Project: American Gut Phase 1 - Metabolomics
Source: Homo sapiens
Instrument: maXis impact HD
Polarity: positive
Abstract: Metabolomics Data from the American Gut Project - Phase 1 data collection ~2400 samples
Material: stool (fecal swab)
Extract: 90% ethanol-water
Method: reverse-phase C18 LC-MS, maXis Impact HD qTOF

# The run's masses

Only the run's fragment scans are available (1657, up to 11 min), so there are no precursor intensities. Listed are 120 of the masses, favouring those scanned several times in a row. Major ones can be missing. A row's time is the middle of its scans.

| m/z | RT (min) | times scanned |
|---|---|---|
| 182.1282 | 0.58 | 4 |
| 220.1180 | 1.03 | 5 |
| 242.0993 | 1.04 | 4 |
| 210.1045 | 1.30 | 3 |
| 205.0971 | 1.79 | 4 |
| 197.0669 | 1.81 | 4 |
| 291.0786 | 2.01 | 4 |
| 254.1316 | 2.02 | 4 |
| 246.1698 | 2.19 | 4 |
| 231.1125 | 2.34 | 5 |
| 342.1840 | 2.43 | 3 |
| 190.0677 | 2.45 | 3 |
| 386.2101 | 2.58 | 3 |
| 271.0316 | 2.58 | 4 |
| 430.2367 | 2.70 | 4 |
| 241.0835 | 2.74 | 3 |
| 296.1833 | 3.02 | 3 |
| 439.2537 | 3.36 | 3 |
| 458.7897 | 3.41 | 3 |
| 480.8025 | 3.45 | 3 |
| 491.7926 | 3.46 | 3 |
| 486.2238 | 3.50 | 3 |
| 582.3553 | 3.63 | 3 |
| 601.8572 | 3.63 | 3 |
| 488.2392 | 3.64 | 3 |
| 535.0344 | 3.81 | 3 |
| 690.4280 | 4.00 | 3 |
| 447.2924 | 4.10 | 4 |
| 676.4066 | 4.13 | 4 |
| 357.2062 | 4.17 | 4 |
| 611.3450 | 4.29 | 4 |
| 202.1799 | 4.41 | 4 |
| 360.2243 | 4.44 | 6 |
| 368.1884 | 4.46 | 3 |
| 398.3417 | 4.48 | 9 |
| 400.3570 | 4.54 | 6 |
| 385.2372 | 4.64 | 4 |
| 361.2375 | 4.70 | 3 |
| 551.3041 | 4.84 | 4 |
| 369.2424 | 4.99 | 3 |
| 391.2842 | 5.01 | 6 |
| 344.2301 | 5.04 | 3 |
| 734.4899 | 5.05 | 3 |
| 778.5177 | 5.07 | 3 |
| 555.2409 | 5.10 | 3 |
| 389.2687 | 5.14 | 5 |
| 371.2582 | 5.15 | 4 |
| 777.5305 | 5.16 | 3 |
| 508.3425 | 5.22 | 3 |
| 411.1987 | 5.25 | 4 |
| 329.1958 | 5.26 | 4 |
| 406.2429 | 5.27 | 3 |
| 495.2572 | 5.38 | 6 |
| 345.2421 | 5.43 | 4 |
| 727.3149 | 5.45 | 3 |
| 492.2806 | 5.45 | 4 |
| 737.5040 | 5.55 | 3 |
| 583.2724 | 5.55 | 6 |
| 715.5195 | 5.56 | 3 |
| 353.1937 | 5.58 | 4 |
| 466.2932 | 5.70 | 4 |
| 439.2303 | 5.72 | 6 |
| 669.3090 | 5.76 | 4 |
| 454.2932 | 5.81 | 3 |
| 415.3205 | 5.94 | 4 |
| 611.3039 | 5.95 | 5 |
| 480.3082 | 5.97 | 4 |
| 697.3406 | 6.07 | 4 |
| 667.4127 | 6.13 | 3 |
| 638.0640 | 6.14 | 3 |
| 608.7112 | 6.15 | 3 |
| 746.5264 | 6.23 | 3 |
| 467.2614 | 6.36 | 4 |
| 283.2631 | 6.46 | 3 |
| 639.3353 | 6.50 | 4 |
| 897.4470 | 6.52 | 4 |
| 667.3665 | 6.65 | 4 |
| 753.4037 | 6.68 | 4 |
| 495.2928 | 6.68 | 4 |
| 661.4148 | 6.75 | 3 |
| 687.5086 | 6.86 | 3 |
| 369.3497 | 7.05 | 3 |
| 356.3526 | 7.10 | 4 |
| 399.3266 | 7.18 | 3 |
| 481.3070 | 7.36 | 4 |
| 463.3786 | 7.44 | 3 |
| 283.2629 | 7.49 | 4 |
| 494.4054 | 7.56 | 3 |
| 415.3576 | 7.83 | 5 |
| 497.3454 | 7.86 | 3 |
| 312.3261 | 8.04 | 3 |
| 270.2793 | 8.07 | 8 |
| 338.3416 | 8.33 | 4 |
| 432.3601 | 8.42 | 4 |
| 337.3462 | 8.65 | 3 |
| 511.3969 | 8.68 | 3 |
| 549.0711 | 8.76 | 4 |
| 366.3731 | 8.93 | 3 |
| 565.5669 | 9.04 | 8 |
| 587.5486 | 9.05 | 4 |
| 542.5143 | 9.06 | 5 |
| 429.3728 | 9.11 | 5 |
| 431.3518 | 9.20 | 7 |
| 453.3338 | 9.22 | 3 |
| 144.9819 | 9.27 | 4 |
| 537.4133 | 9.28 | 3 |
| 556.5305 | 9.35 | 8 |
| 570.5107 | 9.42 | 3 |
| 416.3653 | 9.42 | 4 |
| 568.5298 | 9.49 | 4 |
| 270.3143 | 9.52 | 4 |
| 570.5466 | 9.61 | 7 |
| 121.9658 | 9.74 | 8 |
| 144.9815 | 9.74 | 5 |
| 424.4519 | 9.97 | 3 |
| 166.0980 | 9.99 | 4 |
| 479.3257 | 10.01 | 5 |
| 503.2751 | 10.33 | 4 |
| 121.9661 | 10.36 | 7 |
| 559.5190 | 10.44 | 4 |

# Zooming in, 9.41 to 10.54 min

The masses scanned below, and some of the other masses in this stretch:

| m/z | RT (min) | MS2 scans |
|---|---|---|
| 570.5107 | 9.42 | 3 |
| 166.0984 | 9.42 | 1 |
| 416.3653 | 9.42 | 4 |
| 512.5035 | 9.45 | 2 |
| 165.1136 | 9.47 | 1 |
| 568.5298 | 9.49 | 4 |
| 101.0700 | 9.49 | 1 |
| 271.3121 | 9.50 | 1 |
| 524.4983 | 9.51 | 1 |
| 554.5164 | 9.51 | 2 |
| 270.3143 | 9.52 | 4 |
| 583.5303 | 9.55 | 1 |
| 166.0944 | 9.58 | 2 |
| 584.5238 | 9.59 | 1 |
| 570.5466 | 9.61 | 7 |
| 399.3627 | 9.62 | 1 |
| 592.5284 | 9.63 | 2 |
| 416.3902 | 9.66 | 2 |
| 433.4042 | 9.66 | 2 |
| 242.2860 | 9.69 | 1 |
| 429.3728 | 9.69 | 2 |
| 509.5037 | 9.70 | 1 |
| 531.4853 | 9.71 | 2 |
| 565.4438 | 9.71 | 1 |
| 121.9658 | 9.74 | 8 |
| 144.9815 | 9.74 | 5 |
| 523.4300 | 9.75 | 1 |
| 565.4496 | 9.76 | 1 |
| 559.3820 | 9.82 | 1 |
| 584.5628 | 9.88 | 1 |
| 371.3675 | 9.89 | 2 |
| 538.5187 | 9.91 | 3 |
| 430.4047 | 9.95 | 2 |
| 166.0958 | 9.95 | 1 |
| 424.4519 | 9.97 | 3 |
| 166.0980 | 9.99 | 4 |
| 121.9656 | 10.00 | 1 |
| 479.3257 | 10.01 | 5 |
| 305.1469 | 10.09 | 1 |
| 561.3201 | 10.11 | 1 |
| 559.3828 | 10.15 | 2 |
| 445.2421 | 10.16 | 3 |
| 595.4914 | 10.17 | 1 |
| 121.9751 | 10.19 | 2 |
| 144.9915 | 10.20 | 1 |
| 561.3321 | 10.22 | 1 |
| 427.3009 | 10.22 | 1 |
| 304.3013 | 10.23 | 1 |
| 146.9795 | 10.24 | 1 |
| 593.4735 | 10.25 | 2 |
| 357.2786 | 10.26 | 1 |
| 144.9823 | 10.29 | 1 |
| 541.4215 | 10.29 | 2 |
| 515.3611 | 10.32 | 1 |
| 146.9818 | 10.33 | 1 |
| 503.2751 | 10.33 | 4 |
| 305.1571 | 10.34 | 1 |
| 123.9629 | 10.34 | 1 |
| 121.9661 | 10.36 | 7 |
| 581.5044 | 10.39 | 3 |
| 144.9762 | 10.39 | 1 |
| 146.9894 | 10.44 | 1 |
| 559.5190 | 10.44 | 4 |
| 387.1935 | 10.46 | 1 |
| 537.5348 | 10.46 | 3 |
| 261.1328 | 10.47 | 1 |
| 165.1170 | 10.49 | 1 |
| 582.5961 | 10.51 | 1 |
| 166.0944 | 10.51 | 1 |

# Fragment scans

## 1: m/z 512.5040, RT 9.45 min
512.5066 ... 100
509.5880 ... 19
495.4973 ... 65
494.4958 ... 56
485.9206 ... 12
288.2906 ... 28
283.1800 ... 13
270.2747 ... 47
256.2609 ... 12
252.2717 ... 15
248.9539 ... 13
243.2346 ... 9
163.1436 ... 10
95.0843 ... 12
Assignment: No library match. No formula scored well. Small ions: 163.1436 C7H19N2O2+.

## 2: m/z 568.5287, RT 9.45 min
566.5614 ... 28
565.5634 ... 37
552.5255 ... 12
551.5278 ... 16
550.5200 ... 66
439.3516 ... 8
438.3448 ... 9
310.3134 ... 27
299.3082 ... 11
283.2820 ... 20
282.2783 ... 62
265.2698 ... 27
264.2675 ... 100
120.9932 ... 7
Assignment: A weak lead: Cer 35:1;O3, C35H69NO4, [M+H]+. This scan alone may not settle the call. Confidence 0.85.
Fragment ions:
  550.5200 = C35H68NO3+
  282.2783 = C18H36NO+
  264.2675 = C18H34N+

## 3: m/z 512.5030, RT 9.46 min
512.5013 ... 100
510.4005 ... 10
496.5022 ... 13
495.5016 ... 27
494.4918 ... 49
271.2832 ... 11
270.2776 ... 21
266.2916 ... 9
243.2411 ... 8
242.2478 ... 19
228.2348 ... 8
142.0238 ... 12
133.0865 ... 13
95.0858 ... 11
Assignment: A weak lead: Cer 32:0;O2, C32H65NO3, [M+H]+.

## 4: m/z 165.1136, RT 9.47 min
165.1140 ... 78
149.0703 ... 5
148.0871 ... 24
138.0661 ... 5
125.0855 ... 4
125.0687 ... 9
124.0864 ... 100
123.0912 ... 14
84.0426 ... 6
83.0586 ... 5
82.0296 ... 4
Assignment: Composition C8H13N4+; not identified further. Confidence 1.00.
Fragment ions:
  165.1140 = C8H13N4+ (precursor)
  148.0871 = C8H10N3+
  124.0864 = C6H10N3+
  123.0912 = C7H11N2+

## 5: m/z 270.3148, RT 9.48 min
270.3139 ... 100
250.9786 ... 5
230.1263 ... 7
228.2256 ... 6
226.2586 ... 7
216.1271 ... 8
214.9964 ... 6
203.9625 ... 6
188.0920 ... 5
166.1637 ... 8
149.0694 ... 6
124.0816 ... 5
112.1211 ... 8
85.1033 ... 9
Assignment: Composition C18H40N+; not identified further. This scan alone may not settle the call.

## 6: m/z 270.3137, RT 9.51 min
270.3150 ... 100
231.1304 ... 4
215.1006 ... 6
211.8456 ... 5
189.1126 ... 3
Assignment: Tentative composition C18H40N+. This scan alone may not settle the call.

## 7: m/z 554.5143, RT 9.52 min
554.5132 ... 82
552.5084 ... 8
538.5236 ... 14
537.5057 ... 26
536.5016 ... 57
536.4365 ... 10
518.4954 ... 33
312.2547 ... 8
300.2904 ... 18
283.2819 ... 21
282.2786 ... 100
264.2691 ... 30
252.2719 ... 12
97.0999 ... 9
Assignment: Ion C34H68NO4+, likely [M+H]+ of C34H67NO4; structure open. Confidence 0.91.
Fragment ions:
  554.5132 = C34H68NO4+ (precursor)
  536.5016 = C34H66NO3+
  518.4954 = C34H64NO2+
  300.2904 = C18H38NO2+
  282.2786 = C18H36NO+
  264.2691 = C18H34N+

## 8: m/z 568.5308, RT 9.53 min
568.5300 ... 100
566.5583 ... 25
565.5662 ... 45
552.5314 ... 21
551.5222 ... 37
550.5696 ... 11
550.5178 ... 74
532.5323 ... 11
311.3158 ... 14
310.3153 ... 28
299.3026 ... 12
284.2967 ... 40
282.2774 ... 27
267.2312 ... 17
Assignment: A weak lead: Cer 35:1;O3, C35H69NO4, [M+H]+.

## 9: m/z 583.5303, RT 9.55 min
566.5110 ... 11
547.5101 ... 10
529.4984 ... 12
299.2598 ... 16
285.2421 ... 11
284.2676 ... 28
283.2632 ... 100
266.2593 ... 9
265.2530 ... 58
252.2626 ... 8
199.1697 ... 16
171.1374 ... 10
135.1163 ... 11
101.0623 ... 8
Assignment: Ion C36H71O5+, likely [M+H]+ of C36H70O5; structure open. Confidence 0.77. Likely class: Fatty Acyls.
Fragment ions:
  547.5101 = C36H67O3+
  529.4984 = C36H65O2+
  285.2421 = C17H33O3+
  283.2632 = C18H35O2+
  265.2530 = C18H33O+
  199.1697 = C12H23O2+
  171.1374 = C10H19O2+
  135.1163 = C10H15+
Chance of each structure for C36H70O5 [M+H]+:
  12-(7-hydroxyoctadecanoyloxy)octadecanoic acid, CCCCCCCCCCCC(O)CCCCCC(=O)OC(CCCCCC)CCCCCCCCCCC(=O)O, p=21%
  12-(12-hydroxyoctadecanoyloxy)octadecanoic acid, CCCCCCC(O)CCCCCCCCCCC(=O)OC(CCCCCC)CCCCCCCCCCC(=O)O, p=17%
  something else, p=62%

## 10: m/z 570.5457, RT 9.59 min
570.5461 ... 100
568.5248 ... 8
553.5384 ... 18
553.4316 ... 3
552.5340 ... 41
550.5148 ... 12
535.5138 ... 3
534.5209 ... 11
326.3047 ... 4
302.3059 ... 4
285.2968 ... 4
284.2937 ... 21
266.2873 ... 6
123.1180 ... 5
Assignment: Ion C35H72NO4+, likely [M+H]+ of C35H71NO4; structure open. This scan alone may not settle the call. Confidence 0.86.
Fragment ions:
  570.5461 = C35H72NO4+ (precursor)
  552.5340 = C35H70NO3+
  534.5209 = C35H68NO2+
  326.3047 = C20H40NO2+
  302.3059 = C18H40NO2+
  284.2937 = C18H38NO+

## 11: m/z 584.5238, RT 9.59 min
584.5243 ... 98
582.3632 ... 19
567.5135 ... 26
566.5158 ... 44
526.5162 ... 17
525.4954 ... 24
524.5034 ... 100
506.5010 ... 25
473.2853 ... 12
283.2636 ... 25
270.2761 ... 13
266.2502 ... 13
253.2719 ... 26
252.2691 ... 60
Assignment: A weak lead: Cer 35:1;O4, C35H69NO5, [M+H]+. Confidence 0.58.
Fragment ions:
  584.5243 = C35H70NO5+ (precursor)
  566.5158 = C35H68NO4+
  526.5162 = C33H68NO3+
  524.5034 = C33H66NO3+
  283.2636 = C18H35O2+
  252.2691 = C17H34N+

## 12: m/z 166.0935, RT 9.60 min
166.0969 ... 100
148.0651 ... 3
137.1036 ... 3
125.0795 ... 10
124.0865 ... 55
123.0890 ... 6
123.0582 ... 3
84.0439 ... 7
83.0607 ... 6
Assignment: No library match. No formula scored well. Small ions: 84.0439 C4H6NO+, 83.0607 C4H7N2+.

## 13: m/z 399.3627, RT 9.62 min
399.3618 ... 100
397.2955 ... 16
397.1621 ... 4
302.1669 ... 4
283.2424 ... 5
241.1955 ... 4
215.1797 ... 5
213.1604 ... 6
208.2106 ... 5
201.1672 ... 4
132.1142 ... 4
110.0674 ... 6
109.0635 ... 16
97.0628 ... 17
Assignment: Composition C28H47O+; not identified further. This scan alone may not settle the call.

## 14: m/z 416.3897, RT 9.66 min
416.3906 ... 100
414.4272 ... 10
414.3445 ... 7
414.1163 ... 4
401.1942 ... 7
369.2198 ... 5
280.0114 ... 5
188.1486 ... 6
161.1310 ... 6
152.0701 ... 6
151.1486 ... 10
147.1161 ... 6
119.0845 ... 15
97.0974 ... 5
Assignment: Tentative composition C28H50NO+.

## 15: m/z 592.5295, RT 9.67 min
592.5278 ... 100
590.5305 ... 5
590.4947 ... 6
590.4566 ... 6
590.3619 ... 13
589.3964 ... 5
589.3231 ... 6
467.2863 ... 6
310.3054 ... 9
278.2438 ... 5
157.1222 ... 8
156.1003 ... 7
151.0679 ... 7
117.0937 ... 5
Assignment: Comes out with scan 10, and together they fit one molecule, C35H71NO4, as [M+H]+ there and [M+Na]+ here. From this scan alone: Tentative composition C37H70NO4+. This scan alone may not settle the call.

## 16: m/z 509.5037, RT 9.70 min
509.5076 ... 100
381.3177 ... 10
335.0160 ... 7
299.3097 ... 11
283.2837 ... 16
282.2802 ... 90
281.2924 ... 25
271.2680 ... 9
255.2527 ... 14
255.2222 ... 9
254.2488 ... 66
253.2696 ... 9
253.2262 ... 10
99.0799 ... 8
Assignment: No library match. Formula candidates: C32H65N2O2+ 0.30.

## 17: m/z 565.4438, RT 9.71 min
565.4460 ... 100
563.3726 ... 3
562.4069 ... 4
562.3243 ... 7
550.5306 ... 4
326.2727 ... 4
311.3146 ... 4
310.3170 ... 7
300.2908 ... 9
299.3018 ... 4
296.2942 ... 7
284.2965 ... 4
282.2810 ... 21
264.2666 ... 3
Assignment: Tentative composition C32H62NaO6+. This ion alone may not settle the call.

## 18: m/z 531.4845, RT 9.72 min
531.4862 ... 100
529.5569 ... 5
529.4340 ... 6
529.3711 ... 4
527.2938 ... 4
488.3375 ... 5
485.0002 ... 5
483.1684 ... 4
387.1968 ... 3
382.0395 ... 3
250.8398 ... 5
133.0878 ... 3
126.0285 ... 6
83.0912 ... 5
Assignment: Tentative composition C32H64N2NaO2+. This ion alone may not settle the call.

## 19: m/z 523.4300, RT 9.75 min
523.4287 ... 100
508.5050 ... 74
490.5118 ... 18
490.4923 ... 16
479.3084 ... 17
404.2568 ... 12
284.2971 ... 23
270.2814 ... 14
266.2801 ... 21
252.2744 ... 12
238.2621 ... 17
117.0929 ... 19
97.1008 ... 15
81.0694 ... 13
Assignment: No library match. No formula scored well. Small ions: 97.1008 C7H13+, 81.0694 C6H9+.

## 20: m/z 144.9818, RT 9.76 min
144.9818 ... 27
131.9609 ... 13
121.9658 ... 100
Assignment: Reads as inorganic or metal-containing ion. Confidence 0.80.

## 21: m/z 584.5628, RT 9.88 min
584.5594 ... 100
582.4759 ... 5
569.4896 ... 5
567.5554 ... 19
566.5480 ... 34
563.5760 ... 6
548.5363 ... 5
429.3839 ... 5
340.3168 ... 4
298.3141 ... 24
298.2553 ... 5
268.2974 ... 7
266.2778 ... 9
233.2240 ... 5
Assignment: Tentative composition C36H74NO4+.

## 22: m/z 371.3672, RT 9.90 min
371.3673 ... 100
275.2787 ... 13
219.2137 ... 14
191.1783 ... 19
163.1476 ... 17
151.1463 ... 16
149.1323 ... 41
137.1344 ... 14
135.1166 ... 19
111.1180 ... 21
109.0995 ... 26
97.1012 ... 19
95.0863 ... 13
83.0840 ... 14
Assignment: Composition C27H47+; not identified further. This scan alone may not settle the call.

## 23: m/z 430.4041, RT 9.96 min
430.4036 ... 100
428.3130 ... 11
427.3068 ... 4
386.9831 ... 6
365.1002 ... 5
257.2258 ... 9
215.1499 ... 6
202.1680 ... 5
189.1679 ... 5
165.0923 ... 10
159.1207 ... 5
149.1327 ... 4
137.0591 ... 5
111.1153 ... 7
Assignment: Tentative composition C29H52NO+. This scan alone may not settle the call.

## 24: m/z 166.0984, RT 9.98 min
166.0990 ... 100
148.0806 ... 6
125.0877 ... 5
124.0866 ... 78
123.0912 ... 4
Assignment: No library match. No formula scored well. Losses from the precursor: C2H2O to 124.0866. Small ions: 123.0912 C7H11N2+.

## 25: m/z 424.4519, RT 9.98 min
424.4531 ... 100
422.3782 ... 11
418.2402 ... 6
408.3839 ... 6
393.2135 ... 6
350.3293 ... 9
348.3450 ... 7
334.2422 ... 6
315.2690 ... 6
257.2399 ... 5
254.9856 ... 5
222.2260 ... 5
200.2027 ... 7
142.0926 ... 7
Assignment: Tentative composition C28H58NO+. This scan alone may not settle the call.

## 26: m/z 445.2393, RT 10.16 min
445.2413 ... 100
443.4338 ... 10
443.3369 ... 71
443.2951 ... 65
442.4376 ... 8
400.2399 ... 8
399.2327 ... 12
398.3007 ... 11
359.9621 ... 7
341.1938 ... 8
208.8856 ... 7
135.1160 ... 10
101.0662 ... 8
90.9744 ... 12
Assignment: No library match. No formula scored well. Losses from the precursor: CH2O2 to 399.2327. Small ions: 135.1160 C10H15+.

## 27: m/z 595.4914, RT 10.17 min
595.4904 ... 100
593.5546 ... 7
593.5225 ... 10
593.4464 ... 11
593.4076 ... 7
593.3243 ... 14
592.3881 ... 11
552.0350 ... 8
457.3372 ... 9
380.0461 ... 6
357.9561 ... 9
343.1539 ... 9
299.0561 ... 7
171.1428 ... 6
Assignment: Tentative composition C36H67O6+. This scan alone may not settle the call.

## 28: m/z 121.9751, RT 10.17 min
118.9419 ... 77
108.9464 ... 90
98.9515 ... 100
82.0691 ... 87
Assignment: Reads as inorganic or metal-containing ion. Confidence 0.65.

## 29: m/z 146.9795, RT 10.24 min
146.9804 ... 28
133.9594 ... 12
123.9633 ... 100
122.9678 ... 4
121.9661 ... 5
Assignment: Reads as inorganic or metal-containing ion. Confidence 0.80.

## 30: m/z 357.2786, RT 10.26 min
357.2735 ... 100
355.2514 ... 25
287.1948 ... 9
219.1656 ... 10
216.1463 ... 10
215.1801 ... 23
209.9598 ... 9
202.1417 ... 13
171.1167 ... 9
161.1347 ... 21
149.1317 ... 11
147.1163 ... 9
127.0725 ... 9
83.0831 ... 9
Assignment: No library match. No formula scored well. Small ions: 171.1167 C13H15+, 149.1317 C11H17+, 147.1163 C11H15+.

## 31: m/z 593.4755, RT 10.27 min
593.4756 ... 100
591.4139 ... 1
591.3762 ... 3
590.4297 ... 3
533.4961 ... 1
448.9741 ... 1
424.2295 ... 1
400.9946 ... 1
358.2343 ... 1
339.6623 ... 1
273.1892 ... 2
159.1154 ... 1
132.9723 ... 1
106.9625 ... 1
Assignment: Tentative composition C36H65O6+. This scan alone may not settle the call.

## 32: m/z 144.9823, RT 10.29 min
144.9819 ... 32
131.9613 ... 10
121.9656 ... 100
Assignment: Reads as inorganic or metal-containing ion. Confidence 0.80.

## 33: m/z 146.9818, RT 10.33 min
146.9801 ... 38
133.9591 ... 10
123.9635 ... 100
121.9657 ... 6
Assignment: Reads as inorganic or metal-containing ion. Confidence 0.80.

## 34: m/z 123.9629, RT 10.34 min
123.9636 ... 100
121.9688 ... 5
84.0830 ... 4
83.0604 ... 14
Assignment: Reads as inorganic or metal-containing ion. This scan alone may not settle the call. Confidence 0.74.

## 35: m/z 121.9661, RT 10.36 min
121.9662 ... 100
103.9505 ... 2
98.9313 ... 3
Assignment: Reads as inorganic or metal-containing ion. Confidence 0.80.

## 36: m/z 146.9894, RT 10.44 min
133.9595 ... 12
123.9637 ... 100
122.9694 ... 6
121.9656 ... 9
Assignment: Reads as inorganic or metal-containing ion. Confidence 0.80.

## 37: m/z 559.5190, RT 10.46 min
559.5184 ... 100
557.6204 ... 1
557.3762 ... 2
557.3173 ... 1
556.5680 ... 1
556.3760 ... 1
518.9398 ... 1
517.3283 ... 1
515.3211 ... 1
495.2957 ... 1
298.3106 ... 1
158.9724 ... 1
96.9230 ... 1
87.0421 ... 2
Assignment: Tentative composition C34H68N2NaO2+. This ion alone may not settle the call.

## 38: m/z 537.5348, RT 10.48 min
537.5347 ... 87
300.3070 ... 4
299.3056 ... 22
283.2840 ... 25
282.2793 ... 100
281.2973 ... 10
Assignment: [M+H]+ of C34H68N2O2; a weak lead is N-[2-(hexadecanoylamino)ethyl]hexadecanamide, CCCCCCCCCCCCCCCC(=O)NCCNC(=O)CCCCCCCCCCCCCCC or something close to it. Confidence 0.66.
Fragment ions:
  537.5347 = C34H69N2O2+ (precursor)
  299.3056 = C18H39N2O+
  282.2793 = C18H36NO+

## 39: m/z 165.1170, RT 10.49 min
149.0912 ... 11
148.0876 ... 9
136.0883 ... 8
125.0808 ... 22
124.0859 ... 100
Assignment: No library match. No formula scored well.

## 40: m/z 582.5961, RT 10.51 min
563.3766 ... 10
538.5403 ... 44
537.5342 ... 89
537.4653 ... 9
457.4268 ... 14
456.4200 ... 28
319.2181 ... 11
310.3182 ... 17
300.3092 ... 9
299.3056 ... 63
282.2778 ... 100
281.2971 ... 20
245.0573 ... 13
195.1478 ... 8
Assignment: Likely N-[2-(hexadecanoylamino)ethyl]octadecanamide, CCCCCCCCCCCCCCCCCC(=O)NCCNC(=O)CCCCCCCCCCCCCCC or a close isomer (C36H72N2O2, [M+NH4]+). Confidence 0.70.
Fragment ions:
  537.5342 = C34H69N2O2+
  299.3056 = C18H39N2O+
  282.2778 = C18H36NO+
  195.1478 = C11H19N2O+

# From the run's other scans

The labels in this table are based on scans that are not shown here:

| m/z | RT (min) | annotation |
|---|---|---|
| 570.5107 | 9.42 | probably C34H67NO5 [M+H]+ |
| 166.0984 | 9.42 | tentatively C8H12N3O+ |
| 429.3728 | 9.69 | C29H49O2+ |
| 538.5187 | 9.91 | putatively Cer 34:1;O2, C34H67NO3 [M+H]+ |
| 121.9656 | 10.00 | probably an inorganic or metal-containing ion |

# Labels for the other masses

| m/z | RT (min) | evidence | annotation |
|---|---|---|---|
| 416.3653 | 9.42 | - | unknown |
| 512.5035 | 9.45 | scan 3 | tentatively Cer 32:0;O2, C32H65NO3 [M+H]+ |
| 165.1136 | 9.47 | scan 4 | C8H13N4+ |
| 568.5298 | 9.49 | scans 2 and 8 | tentatively Cer 35:1;O3, C35H69NO4 [M+H]+ |
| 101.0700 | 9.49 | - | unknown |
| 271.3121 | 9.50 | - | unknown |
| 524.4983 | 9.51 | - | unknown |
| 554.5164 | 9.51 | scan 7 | probably C34H67NO4 [M+H]+ |
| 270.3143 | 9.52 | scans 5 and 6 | probably C18H40N+ |
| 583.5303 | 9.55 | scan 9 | probably C36H70O5 [M+H]+ |
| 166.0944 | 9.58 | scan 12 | unknown |
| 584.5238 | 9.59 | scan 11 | tentatively Cer 35:1;O4, C35H69NO5 [M+H]+ |
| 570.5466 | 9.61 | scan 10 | probably C35H71NO4 [M+H]+ |
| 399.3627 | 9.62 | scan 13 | probably C28H47O+ |
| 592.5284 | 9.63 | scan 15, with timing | tentatively C37H70NO4+, though it may just be [M+Na]+ of the molecule that gives 570.5466 (C35H71NO4) |
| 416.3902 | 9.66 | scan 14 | tentatively C28H50NO+ |
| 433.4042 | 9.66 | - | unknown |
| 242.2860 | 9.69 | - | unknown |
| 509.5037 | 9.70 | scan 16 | unknown |
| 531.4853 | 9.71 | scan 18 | tentatively C32H64N2NaO2+ |
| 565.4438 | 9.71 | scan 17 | tentatively C32H62NaO6+ |
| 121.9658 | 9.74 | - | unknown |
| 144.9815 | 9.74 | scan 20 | probably an inorganic or metal-containing ion |
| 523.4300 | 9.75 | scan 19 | unknown |
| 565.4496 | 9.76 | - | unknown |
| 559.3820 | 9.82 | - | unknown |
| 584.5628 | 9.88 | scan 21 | tentatively C36H74NO4+ |
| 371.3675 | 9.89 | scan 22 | probably C27H47+ |
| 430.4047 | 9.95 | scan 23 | tentatively C29H52NO+ |
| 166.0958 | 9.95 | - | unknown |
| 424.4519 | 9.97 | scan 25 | tentatively C28H58NO+ |
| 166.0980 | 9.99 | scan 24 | unknown |
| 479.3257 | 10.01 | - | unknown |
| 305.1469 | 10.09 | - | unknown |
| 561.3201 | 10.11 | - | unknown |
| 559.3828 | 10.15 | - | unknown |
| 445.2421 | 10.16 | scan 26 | unknown |
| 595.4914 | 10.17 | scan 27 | tentatively C36H67O6+ |
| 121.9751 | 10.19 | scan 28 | probably an inorganic or metal-containing ion |
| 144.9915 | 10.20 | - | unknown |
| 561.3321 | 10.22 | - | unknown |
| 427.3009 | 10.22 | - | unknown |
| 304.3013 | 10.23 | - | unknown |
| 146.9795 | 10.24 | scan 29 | probably an inorganic or metal-containing ion |
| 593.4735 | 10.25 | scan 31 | tentatively C36H65O6+ |
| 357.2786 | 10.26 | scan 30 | unknown |
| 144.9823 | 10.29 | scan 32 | probably an inorganic or metal-containing ion |
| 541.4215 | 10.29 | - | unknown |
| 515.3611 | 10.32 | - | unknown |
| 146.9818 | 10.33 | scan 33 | probably an inorganic or metal-containing ion |
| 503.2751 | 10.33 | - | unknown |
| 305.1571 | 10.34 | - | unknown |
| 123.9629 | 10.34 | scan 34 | probably an inorganic or metal-containing ion |
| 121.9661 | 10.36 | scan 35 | probably an inorganic or metal-containing ion |
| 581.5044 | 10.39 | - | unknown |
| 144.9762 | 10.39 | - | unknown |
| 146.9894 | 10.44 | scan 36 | probably an inorganic or metal-containing ion |
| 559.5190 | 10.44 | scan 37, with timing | probably [M+Na]+ of the molecule that gives 537.5348 (tentatively N-[2-(hexadecanoylamino)ethyl]hexadecanamide or an isomer), usually a lab contaminant |
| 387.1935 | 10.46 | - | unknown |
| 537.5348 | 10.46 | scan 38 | tentatively N-[2-(hexadecanoylamino)ethyl]hexadecanamide or an isomer, C34H68N2O2 [M+H]+, usually a lab contaminant |
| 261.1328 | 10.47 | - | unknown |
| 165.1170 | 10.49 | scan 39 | unknown |
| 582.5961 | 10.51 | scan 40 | likely N-[2-(hexadecanoylamino)ethyl]octadecanamide or an isomer, C36H72N2O2 [M+NH4]+, usually a lab contaminant |
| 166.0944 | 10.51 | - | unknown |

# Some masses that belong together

- At 10.46 min, 2 masses probably come from one molecule, tentatively N-[2-(hexadecanoylamino)ethyl]hexadecanamide or an isomer (C34H68N2O2), usually a lab contaminant: 537.5348 [M+H]+ and 559.5190 [M+Na]+.